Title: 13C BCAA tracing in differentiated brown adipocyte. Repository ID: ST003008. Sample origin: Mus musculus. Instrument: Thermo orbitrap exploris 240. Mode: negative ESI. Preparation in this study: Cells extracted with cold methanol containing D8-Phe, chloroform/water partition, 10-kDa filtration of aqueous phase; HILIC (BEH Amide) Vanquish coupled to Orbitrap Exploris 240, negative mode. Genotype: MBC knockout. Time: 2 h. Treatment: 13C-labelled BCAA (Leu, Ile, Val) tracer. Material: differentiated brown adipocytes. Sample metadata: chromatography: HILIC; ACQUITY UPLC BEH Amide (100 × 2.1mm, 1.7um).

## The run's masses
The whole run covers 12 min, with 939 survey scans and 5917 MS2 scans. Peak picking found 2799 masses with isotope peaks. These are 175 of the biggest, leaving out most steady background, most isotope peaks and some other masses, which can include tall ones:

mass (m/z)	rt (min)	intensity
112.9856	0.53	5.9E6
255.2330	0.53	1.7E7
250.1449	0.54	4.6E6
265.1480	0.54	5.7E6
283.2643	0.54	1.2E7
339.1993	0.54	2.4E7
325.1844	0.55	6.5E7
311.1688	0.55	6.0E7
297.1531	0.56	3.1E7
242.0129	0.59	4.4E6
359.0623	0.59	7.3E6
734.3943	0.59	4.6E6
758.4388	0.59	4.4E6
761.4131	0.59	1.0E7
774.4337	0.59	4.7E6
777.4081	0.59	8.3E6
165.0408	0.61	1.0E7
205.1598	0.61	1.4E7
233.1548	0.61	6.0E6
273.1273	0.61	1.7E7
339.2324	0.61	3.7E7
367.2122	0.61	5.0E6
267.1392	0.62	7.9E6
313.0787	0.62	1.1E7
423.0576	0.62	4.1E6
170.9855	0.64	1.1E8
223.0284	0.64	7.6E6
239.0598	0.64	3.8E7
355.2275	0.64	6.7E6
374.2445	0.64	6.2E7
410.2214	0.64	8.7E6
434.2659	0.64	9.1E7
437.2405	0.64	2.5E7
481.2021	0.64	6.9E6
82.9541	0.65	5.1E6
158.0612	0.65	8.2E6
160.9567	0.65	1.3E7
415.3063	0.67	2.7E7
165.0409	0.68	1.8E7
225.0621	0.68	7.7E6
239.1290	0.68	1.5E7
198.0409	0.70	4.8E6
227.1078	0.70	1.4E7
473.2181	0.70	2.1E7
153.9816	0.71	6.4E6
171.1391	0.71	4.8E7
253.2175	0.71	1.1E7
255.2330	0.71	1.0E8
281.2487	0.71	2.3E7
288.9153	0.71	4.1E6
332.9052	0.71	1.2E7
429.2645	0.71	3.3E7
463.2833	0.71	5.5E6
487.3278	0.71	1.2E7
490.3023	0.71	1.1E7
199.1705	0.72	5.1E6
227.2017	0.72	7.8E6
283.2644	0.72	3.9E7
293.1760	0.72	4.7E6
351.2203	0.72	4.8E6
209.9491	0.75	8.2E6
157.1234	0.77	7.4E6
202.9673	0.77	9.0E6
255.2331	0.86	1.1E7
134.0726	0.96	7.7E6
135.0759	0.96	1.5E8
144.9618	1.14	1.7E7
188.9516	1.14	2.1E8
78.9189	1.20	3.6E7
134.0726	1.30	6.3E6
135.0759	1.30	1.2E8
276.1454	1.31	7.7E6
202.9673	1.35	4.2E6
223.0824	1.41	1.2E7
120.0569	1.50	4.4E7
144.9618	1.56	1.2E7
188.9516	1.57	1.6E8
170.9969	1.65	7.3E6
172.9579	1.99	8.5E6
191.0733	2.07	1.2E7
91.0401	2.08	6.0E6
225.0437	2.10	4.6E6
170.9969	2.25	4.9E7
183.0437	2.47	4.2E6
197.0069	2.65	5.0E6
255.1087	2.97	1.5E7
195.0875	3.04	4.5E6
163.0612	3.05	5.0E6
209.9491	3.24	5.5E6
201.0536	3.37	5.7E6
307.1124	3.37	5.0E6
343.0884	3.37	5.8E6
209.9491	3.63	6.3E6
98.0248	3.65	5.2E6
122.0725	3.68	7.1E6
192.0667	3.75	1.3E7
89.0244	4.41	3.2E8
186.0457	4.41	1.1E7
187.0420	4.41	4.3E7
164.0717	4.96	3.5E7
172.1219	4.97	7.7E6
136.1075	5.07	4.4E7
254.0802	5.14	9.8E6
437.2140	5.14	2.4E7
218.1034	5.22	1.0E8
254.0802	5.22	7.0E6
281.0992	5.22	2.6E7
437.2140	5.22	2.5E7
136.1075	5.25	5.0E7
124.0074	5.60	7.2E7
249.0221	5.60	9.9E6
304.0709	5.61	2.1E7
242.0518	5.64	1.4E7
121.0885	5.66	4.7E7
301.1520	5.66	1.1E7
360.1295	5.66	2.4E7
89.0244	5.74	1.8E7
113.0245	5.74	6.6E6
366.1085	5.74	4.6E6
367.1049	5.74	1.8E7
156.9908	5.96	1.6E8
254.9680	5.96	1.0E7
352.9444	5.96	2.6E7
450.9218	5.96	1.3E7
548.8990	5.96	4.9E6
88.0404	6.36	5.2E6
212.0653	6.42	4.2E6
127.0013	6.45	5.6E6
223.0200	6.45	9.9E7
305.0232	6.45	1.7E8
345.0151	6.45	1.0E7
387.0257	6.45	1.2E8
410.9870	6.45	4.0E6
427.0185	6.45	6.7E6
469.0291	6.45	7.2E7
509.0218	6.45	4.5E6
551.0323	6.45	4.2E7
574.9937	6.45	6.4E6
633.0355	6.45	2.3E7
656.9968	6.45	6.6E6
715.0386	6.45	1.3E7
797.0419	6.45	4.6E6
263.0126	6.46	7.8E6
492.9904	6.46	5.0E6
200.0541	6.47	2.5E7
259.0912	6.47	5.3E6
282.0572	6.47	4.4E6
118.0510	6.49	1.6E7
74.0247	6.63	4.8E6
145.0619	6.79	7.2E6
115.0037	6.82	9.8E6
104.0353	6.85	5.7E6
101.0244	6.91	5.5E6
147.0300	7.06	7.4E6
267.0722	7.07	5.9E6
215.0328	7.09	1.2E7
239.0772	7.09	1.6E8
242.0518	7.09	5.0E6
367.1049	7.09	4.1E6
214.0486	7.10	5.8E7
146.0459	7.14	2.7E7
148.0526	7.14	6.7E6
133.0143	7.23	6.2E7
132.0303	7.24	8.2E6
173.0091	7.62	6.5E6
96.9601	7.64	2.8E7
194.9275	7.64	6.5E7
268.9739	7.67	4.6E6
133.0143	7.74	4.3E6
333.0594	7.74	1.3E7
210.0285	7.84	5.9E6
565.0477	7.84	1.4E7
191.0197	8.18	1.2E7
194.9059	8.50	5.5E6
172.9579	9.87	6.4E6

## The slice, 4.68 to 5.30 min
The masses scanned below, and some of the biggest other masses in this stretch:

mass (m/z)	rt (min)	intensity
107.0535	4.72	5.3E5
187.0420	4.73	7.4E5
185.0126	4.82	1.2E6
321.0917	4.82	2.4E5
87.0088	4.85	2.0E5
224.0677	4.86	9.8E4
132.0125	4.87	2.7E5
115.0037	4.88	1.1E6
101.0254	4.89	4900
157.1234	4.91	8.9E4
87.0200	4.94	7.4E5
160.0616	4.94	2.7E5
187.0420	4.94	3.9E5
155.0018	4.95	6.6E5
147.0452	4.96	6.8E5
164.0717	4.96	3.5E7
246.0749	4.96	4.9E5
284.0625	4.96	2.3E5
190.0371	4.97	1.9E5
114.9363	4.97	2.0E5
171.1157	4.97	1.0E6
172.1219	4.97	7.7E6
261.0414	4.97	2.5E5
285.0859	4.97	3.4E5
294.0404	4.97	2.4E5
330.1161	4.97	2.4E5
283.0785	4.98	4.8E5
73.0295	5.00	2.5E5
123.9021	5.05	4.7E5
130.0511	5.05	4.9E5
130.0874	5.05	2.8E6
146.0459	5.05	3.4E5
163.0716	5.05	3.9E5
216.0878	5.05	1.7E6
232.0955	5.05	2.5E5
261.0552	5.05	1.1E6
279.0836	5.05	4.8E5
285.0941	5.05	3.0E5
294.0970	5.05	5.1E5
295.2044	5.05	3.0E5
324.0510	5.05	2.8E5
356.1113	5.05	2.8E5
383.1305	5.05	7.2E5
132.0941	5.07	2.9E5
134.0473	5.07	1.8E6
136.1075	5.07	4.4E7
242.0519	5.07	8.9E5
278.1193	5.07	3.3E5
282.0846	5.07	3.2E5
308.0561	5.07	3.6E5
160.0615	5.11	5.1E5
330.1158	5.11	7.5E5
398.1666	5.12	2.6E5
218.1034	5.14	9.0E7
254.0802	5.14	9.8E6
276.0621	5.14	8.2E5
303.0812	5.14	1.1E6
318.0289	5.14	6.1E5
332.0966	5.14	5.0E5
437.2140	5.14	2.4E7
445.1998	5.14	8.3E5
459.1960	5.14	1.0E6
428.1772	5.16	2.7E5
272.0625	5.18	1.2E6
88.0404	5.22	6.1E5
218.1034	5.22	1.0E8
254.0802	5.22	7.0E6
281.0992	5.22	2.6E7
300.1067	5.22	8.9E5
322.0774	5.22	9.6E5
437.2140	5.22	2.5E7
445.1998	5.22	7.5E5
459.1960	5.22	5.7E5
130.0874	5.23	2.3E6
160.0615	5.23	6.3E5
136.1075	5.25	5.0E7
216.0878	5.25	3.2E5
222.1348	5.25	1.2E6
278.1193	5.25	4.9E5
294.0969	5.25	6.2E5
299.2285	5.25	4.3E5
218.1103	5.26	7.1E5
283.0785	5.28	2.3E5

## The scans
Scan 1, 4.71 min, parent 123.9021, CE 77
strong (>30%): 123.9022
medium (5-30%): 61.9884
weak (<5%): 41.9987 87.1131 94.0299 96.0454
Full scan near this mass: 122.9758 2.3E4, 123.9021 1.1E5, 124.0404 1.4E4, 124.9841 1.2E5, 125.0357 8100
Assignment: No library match. Formula: undetermined.

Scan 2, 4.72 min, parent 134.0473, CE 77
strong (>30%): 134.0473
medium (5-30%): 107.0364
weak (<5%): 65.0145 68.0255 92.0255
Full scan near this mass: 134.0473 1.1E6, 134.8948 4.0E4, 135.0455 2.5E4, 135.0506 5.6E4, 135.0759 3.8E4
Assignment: C5H5N5, seen as [M-H]-; assigned to Adenine, Nc1nc[nH]c2ncnc1-2. (p = 0.95).
Chance of each structure for C5H5N5 [M-H]-: Adenine, Nc1nc[nH]c2ncnc1-2: 95%; not listed: 5%
Annotated peaks: m/z 134.0473 precursor; m/z 107.0364 C4H3N4- (loss of HCN); m/z 92.0255 C4H2N3- (loss of CH2N2); m/z 65.0145 C3HN2- (loss of C2H3N3)

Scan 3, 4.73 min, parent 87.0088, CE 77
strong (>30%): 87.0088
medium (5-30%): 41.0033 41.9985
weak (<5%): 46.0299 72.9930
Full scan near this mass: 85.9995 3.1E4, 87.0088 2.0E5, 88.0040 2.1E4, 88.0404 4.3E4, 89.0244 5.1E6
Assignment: The ion is C3H3O3-. (p = 1.00).
Annotated peaks: m/z 87.0088 precursor; m/z 72.9930 C2HO3- (loss of CH2); m/z 41.0033 C2HO- (loss of CH2O2)

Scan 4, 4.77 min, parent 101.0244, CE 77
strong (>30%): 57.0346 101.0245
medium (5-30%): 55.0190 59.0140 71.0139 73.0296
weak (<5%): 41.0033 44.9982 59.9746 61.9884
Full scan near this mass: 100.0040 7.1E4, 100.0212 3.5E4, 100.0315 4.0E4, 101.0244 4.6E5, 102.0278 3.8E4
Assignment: The ion is C4H5O3-. (p = 1.00).
Annotated peaks: m/z 101.0245 precursor; m/z 73.0296 C3H5O2- (loss of CO); m/z 71.0139 C3H3O2- (loss of CH2O); m/z 59.0140 C2H3O2- (loss of C2H2O); m/z 57.0346 C3H5O- (loss of CO2); m/z 55.0190 C3H3O- (loss of CH2O2); m/z 44.9982 CHO2- (loss of C3H4O); m/z 41.0033 C2HO- (loss of C2H4O2)

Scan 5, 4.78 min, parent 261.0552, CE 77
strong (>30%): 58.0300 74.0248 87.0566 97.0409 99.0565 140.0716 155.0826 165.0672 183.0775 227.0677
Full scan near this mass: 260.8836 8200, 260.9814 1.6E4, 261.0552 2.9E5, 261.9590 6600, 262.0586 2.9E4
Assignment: The ion is C9H13N2O5S-. (p = 1.00). Class: Carboxylic acids and derivatives.
Annotated peaks: m/z 227.0677 C9H11N2O5- (loss of H2S); m/z 183.0775 C8H11N2O3- (loss of CH2O2S); m/z 165.0672 C8H9N2O2- (loss of CH4O3S); m/z 155.0826 C7H11N2O2- (loss of C2H2O3S); m/z 140.0716 C7H10NO2- (loss of C2H3NO3S); m/z 99.0565 C4H7N2O- (loss of C5H6O4S); m/z 97.0409 C4H5N2O- (loss of C5H8O4S); m/z 87.0566 C3H7N2O- (loss of C6H6O4S); m/z 74.0248 C2H4NO2- (loss of C7H9NO3S); m/z 58.0300 C2H4NO-

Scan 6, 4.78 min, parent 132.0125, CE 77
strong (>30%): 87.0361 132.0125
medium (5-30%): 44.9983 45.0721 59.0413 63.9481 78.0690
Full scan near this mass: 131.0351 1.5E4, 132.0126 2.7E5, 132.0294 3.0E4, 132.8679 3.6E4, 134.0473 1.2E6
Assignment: Tentative composition C4H6NO2S-. A better scan would help confirm this.

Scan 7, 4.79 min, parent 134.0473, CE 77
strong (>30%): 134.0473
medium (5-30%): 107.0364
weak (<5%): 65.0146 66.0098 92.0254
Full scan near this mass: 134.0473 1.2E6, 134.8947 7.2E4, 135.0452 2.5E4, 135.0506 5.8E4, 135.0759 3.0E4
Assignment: C5H5N5, seen as [M-H]-; assigned to Adenine, Nc1nc[nH]c2ncnc1-2. (p = 0.95).
Chance of each structure for C5H5N5 [M-H]-: Adenine, Nc1nc[nH]c2ncnc1-2: 95%; not listed: 5%
Annotated peaks: m/z 134.0473 precursor; m/z 107.0364 C4H3N4- (loss of HCN); m/z 92.0254 C4H2N3- (loss of CH2N2); m/z 65.0146 C3HN2- (loss of C2H3N3)

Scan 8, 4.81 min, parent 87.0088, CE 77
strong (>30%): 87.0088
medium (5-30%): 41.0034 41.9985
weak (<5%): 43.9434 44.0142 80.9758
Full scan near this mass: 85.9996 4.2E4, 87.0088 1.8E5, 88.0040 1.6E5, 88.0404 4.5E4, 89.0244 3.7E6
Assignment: The ion is C3H3O3-.

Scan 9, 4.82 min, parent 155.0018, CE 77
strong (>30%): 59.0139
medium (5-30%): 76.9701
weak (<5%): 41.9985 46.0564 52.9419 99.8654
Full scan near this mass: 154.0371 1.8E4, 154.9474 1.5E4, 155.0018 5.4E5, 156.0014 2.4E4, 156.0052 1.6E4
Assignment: Tentative composition C3H7O5S-. A better scan would help confirm this. (p = 0.82).
Annotated peaks: m/z 76.9701 CHO2S- (loss of C2H6O3); m/z 59.0139 C2H3O2- (loss of CH4O3S)

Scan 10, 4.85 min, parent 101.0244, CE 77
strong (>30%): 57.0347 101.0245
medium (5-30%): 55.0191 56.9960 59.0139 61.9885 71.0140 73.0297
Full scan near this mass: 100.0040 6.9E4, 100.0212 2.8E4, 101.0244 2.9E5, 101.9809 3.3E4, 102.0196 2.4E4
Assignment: The ion is C4H5O3-. (p = 1.00).
Annotated peaks: m/z 101.0245 precursor; m/z 73.0297 C3H5O2- (loss of CO); m/z 71.0140 C3H3O2- (loss of CH2O); m/z 59.0139 C2H3O2- (loss of C2H2O); m/z 57.0347 C3H5O- (loss of CO2); m/z 55.0191 C3H3O- (loss of CH2O2)

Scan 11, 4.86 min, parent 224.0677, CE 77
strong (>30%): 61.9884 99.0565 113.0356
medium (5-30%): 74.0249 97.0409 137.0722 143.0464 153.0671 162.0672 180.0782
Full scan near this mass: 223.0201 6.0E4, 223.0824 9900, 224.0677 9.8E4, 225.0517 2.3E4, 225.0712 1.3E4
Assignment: The ion is C9H10N3O4-. (p = 1.00). Class: Carboxylic acids and derivatives.
Annotated peaks: m/z 180.0782 C8H10N3O2- (loss of CO2); m/z 162.0672 C8H8N3O- (loss of CH2O3); m/z 153.0671 C7H9N2O2- (loss of C2HNO2); m/z 143.0464 C5H7N2O3- (loss of C4H3NO); m/z 137.0722 C7H9N2O- (loss of C2HNO3); m/z 113.0356 C4H5N2O2- (loss of C5H5NO2); m/z 99.0565 C4H7N2O- (loss of C5H3NO3); m/z 97.0409 C4H5N2O- (loss of C5H5NO3); m/z 74.0249 C2H4NO2- (loss of C7H6N2O2)

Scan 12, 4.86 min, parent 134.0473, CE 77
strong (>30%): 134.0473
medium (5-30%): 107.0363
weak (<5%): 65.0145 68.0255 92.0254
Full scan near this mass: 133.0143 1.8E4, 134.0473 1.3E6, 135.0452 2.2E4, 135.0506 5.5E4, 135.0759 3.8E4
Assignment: C5H5N5, seen as [M-H]-; assigned to Adenine, Nc1nc[nH]c2ncnc1-2. (p = 0.95).
Chance of each structure for C5H5N5 [M-H]-: Adenine, Nc1nc[nH]c2ncnc1-2: 95%; not listed: 5%
Annotated peaks: m/z 134.0473 precursor; m/z 107.0363 C4H3N4- (loss of HCN); m/z 92.0254 C4H2N3- (loss of CH2N2); m/z 65.0145 C3HN2- (loss of C2H3N3)

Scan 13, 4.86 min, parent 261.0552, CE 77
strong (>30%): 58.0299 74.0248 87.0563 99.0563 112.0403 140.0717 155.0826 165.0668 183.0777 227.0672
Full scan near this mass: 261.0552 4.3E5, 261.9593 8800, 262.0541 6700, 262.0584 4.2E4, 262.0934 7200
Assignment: The ion is C9H13N2O5S-. (p = 1.00). Class: Carboxylic acids and derivatives.
Annotated peaks: m/z 227.0672 C9H11N2O5- (loss of H2S); m/z 183.0777 C8H11N2O3- (loss of CH2O2S); m/z 165.0668 C8H9N2O2- (loss of CH4O3S); m/z 155.0826 C7H11N2O2- (loss of C2H2O3S); m/z 140.0717 C7H10NO2- (loss of C2H3NO3S); m/z 112.0403 C5H6NO2- (loss of C4H7NO3S); m/z 99.0563 C4H7N2O- (loss of C5H6O4S); m/z 87.0563 C3H7N2O- (loss of C6H6O4S); m/z 74.0248 C2H4NO2- (loss of C7H9NO3S); m/z 58.0299 C2H4NO-

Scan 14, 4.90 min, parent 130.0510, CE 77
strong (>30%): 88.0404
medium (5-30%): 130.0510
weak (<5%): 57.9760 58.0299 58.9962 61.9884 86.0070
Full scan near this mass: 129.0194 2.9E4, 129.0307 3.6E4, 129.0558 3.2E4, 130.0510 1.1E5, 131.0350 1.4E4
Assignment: The ion is C5H8NO3-. (p = 1.00). Class: Carboxylic acids and derivatives. May be an in-source fragment.
Annotated peaks: m/z 130.0510 precursor; m/z 88.0404 C3H6NO2- (loss of C2H2O)

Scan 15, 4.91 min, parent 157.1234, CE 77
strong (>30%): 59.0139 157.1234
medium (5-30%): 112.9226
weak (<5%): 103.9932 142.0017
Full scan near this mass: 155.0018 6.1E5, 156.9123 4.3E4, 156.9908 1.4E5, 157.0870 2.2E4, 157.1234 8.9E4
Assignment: Likely formula C9H18O2 ([M-H]-, ion C9H17O2-). (p = 0.93).
Chance of each structure for C9H18O2 [M-H]-: Heptyl acetate, CCCCCCCOC(C)=O: 15%; not listed: 85%
Annotated peaks: m/z 157.1234 precursor; m/z 59.0139 C2H3O2- (loss of C7H14)

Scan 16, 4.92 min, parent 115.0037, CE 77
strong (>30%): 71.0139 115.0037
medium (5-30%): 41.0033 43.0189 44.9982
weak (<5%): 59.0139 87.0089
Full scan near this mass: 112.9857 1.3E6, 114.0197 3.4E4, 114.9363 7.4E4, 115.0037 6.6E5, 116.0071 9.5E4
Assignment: The ion is C4H3O4-. (p = 1.00).
Annotated peaks: m/z 115.0037 precursor; m/z 71.0139 C3H3O2- (loss of CO2); m/z 44.9982 CHO2- (loss of C3H2O2); m/z 43.0189 C2H3O- (loss of C2O3); m/z 41.0033 C2HO- (loss of C2H2O3)

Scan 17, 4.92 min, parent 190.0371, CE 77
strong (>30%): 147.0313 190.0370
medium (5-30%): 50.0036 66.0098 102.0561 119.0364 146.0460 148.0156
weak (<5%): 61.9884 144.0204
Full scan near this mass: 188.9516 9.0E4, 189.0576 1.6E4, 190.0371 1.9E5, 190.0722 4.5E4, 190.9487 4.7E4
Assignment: The ion is C7H4N5O2-. (p = 1.00). Class: Pteridines and derivatives.
Annotated peaks: m/z 190.0370 precursor; m/z 119.0364 C5H3N4- (loss of C2HNO2); m/z 50.0036 C3N- (loss of C4H4N4O2)

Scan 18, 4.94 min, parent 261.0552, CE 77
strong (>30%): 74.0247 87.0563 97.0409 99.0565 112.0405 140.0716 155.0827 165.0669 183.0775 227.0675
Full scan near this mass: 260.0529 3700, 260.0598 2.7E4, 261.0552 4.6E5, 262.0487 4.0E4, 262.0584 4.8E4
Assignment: Likely formula C9H14N2O5S ([M-H]-, ion C9H13N2O5S-). (p = 0.99). Class: Carboxylic acids and derivatives.
Chance of each structure for C9H14N2O5S [M-H]-: O=CCCC(=O)NC(CS)C(=O)NCC(=O)O (in silico): 18%; not listed: 82%
Annotated peaks: m/z 227.0675 C9H11N2O5- (loss of H2S); m/z 183.0775 C8H11N2O3- (loss of CH2O2S); m/z 165.0669 C8H9N2O2- (loss of CH4O3S); m/z 155.0827 C7H11N2O2- (loss of C2H2O3S); m/z 140.0716 C7H10NO2- (loss of C2H3NO3S); m/z 112.0405 C5H6NO2- (loss of C4H7NO3S); m/z 99.0565 C4H7N2O- (loss of C5H6O4S); m/z 97.0409 C4H5N2O- (loss of C5H8O4S); m/z 87.0563 C3H7N2O- (loss of C6H6O4S); m/z 74.0247 C2H4NO2- (loss of C7H9NO3S)

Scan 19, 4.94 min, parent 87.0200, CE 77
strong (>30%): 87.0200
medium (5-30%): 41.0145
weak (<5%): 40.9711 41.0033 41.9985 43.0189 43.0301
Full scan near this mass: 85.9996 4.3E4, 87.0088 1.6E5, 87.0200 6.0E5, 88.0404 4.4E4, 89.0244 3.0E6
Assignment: The ion is C2H3N2O2-. (p = 0.99).
Annotated peaks: m/z 87.0200 precursor; m/z 41.9985 CNO- (loss of CH3NO)

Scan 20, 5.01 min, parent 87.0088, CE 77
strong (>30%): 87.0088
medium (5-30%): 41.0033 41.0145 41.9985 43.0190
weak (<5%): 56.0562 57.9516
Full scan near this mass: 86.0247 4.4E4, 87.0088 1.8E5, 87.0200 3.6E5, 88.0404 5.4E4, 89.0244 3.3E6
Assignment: The ion is C3H3O3-. The spectrum may be mixed.

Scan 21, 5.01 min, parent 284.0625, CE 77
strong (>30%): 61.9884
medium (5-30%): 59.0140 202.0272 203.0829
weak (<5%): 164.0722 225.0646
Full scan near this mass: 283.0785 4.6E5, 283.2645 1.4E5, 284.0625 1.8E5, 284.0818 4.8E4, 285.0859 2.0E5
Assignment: Tentative composition C8H14NO10-. (p = 0.60).
Annotated peaks: m/z 59.0140 C2H3O2-

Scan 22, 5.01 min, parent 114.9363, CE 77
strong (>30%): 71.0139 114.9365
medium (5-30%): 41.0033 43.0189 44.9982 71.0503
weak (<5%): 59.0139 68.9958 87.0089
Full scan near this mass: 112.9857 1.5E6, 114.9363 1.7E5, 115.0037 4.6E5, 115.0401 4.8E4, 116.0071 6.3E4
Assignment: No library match. Formula: undetermined. The spectrum may be mixed.

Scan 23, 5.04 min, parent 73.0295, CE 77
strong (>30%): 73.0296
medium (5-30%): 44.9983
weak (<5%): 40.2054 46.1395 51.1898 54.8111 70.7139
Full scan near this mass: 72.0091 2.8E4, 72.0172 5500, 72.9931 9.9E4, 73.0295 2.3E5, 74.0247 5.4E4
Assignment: The ion is C3H5O2-. A better scan would help confirm this. (p = 0.98).
Chance of each structure for C3H6O2 [M-H]-: propionate, CCC(=O)O: 9%; Hydroxyacetone, CC(=O)CO: 5%; Methyl acetate, COC(C)=O: 3%; not listed: 83%
Annotated peaks: m/z 73.0296 precursor; m/z 44.9983 CHO2- (loss of C2H4)

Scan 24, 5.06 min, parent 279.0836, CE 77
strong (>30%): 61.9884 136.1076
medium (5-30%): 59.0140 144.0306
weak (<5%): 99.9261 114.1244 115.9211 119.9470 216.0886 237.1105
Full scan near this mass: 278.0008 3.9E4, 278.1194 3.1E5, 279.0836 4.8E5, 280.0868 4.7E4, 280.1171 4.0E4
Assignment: Tentative composition C9H15N2O8-. (p = 0.57).
Annotated peaks: m/z 144.0306 C5H6NO4- (loss of C4H9NO4); m/z 59.0140 C2H3O2-

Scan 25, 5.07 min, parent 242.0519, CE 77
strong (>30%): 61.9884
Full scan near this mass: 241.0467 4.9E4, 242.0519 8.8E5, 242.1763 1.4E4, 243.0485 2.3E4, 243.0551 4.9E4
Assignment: Tentative composition C6H12NO9-. (p = 0.51)

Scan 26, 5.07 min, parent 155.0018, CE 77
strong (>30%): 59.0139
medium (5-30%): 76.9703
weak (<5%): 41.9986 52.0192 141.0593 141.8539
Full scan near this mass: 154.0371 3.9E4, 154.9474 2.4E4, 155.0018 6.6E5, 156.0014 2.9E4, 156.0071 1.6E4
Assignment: Tentative composition C3H7O5S-. A better scan would help confirm this. (p = 0.87).
Annotated peaks: m/z 76.9703 CHO2S- (loss of C2H6O3); m/z 59.0139 C2H3O2- (loss of CH4O3S)

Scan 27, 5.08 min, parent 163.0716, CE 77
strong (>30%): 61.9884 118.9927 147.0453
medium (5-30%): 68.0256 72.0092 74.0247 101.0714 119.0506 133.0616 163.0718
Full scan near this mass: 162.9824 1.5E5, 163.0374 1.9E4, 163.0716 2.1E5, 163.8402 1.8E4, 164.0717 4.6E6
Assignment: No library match. Formula: undetermined. Small ions: 74.0247 C2H4NO2-, 72.0092 C2H2NO2-, 68.0256 C2H2N3-. The spectrum may be mixed.

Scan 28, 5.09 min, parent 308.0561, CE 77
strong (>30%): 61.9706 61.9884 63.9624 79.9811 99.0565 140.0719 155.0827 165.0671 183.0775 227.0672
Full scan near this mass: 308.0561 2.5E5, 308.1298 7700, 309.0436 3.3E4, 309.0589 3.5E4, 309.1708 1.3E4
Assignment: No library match. Candidate ion formulas, none certain: C9H14N3O7S- 0.67. Under C9H14N3O7S-: fragment formulas: 227.0672 C9H11N2O5-, 183.0775 C8H11N2O3-, 165.0671 C8H9N2O2-, 155.0827 C7H11N2O2-, 140.0719 C7H10NO2-, 99.0565 C4H7N2O-.

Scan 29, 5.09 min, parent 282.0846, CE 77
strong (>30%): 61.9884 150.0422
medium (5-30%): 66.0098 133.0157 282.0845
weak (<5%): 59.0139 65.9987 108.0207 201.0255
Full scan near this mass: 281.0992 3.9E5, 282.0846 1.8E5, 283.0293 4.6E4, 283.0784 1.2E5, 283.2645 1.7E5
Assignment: The ion is C10H12N5O5-. (p = 0.99).
Annotated peaks: m/z 282.0845 precursor; m/z 150.0422 C5H4N5O- (loss of C5H8O4); m/z 65.9987 C3NO-

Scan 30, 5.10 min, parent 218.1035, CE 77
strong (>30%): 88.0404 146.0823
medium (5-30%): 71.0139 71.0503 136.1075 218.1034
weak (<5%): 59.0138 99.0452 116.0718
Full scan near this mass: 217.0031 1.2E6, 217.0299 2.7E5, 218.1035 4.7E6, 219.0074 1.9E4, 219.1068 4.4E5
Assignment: C9H17NO5, seen as [M-H]-. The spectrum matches pantothenic acid, CC(C)(CO)C(O)C(=O)NCCC(=O)O (MSI level 2).
Annotated peaks: m/z 218.1034 precursor; m/z 146.0823 C6H12NO3- (loss of C3H4O2); m/z 116.0718 C5H10NO2- (loss of C4H6O3); m/z 99.0452 C5H7O2- (loss of C4H9NO3); m/z 88.0404 C3H6NO2- (loss of C6H10O3); m/z 71.0503 C4H7O- (loss of C5H9NO4); m/z 71.0139 C3H3O2- (loss of C6H13NO3); m/z 59.0138 C2H3O2- acetate or sugar cross-ring ion

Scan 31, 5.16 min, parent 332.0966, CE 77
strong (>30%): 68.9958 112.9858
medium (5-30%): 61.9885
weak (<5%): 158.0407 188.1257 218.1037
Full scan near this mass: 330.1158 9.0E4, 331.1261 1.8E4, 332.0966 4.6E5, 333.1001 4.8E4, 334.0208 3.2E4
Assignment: Elutes with scan 30, and together they fit one molecule, C9H17NO5, as [M-H]- there and [M+CF3COO]- here. That would make the ion C11H17F3NO7-.
Annotated peaks: m/z 112.9858 C2F3O2-; m/z 68.9958 CF3-

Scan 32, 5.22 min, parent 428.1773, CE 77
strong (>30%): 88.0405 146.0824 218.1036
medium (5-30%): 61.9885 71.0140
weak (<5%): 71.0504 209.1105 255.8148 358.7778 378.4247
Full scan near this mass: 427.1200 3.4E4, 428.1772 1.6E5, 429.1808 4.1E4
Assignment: Tentative composition C16H30NO12-. (p = 0.84).
Annotated peaks: m/z 218.1036 C9H16NO5-; m/z 146.0824 C6H12NO3-; m/z 88.0405 C3H6NO2-; m/z 71.0504 C4H7O-; m/z 71.0140 C3H3O2-

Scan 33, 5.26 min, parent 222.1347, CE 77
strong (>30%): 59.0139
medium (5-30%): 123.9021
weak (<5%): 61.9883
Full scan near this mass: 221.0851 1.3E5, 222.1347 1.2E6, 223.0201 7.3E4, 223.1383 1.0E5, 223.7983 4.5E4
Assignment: Tentative composition C9H20NO5-. (p = 0.89).
Annotated peaks: m/z 59.0139 C2H3O2- (loss of C7H17NO3)

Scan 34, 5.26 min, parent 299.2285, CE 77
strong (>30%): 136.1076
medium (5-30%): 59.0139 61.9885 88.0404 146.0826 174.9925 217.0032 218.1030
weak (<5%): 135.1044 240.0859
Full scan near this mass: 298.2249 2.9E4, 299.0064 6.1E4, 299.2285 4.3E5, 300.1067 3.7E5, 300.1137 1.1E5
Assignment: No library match. Formula: undetermined. Small ions: 88.0404 C3H6NO2-, 59.0139 C2H3O2-.

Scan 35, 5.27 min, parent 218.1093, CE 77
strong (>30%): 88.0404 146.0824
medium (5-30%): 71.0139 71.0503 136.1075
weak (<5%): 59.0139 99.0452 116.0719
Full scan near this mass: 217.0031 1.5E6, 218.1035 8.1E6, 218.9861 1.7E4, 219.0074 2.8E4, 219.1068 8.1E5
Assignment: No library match. Formula: undetermined. The spectrum may be mixed.

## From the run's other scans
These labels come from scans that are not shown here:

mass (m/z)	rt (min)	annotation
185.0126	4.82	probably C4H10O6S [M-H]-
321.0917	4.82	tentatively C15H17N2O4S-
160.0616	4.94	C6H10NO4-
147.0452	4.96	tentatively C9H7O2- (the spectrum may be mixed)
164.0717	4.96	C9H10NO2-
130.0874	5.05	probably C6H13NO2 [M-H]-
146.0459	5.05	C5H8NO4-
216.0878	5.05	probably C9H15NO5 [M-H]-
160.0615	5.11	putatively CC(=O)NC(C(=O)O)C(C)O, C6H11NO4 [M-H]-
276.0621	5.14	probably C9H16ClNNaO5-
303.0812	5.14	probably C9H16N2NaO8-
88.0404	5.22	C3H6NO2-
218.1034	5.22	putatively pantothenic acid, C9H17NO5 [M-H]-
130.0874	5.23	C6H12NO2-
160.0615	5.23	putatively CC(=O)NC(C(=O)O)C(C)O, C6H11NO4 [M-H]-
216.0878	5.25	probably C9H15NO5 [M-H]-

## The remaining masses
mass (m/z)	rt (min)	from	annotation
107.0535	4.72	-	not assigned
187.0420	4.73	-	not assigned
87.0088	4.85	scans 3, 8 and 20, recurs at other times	C3H3O3- (perhaps background, or a peak's tail)
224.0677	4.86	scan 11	C9H10N3O4-
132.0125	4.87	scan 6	tentatively C4H6NO2S-
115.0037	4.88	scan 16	C4H3O4-
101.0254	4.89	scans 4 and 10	C4H5O3-
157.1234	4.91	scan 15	probably C9H18O2 [M-H]-
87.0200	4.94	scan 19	C2H3N2O2-
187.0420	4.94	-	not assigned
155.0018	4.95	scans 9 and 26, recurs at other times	tentatively C3H7O5S- (perhaps background, or a peak's tail)
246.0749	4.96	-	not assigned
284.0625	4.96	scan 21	tentatively C8H14NO10-
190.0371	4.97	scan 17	C7H4N5O2-
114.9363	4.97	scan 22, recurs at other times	not assigned (perhaps background, or a peak's tail)
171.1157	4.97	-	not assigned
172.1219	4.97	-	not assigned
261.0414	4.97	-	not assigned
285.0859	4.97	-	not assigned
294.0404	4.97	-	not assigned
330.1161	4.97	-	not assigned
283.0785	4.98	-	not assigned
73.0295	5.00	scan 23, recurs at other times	probably C3H5O2- (perhaps background, or a peak's tail)
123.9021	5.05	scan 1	not assigned
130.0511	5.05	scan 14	C5H8NO3-
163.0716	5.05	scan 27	not assigned
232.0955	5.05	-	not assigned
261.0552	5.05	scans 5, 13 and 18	probably C9H14N2O5S [M-H]-
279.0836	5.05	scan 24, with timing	probably [M+NO3]- of the molecule that gives 216.0878 (C9H15NO5)
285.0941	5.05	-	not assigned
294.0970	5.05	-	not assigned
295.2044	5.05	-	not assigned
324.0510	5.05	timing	probably [M+NO3]- of the molecule that gives 261.0552 (C9H14N2O5S)
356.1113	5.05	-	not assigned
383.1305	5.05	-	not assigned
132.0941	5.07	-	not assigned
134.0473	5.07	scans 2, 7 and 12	Adenine, C5H5N5 [M-H]-
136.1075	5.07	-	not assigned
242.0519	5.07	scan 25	tentatively C6H12NO9-
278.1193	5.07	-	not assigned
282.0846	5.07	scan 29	C10H12N5O5-
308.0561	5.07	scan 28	not assigned
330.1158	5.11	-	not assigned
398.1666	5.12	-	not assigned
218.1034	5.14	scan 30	putatively pantothenic acid, C9H17NO5 [M-H]-
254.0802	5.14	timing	probably [M+Cl]- of the molecule that gives 218.1034 (putatively pantothenic acid)
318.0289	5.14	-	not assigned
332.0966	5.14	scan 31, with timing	probably [M+CF3COO]- of the molecule that gives 218.1034 (putatively pantothenic acid)
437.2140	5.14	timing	probably [2M-H]- of the molecule that gives 218.1034 (putatively pantothenic acid)
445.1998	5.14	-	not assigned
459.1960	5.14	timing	probably [2M+Na-2H]- of the molecule that gives 218.1034 (putatively pantothenic acid)
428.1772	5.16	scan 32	tentatively C16H30NO12-
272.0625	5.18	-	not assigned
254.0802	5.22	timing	probably [M+Cl]- of the molecule that gives 218.1034 (putatively pantothenic acid)
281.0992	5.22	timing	probably [M+NO3]- of the molecule that gives 218.1034 (putatively pantothenic acid)
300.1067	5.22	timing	probably [M-H+CH3COONa]- of the molecule that gives 218.1034 (putatively pantothenic acid)
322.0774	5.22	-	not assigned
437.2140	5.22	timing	probably [2M-H]- of the molecule that gives 218.1034 (putatively pantothenic acid)
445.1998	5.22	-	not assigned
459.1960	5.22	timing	probably [2M+Na-2H]- of the molecule that gives 218.1034 (putatively pantothenic acid)
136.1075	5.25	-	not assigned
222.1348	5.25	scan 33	tentatively C9H20NO5-
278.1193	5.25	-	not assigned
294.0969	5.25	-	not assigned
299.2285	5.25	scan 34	not assigned
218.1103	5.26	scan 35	not assigned
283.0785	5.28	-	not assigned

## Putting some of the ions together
- At 5.05 min, 2 masses probably come from one molecule, C9H14N2O5S: 261.0552 [M-H]- and 324.0510 [M+NO3]-.
- At 5.05 min, 2 masses probably come from one molecule, C9H15NO5: 216.0878 [M-H]- and 279.0836 [M+NO3]-.
- At 5.14 min, 5 masses probably come from one molecule, putatively pantothenic acid (C9H17NO5): 218.1034 [M-H]-, 254.0802 [M+Cl]-, 332.0966 [M+CF3COO]-, 437.2140 [2M-H]- and 459.1960 [2M+Na-2H]-.
- At 5.22 min, 6 masses probably come from one molecule, putatively pantothenic acid (C9H17NO5): 218.1034 [M-H]-, 254.0802 [M+Cl]-, 281.0992 [M+NO3]-, 300.1067 [M-H+CH3COONa]-, 437.2140 [2M-H]- and 459.1960 [2M+Na-2H]-.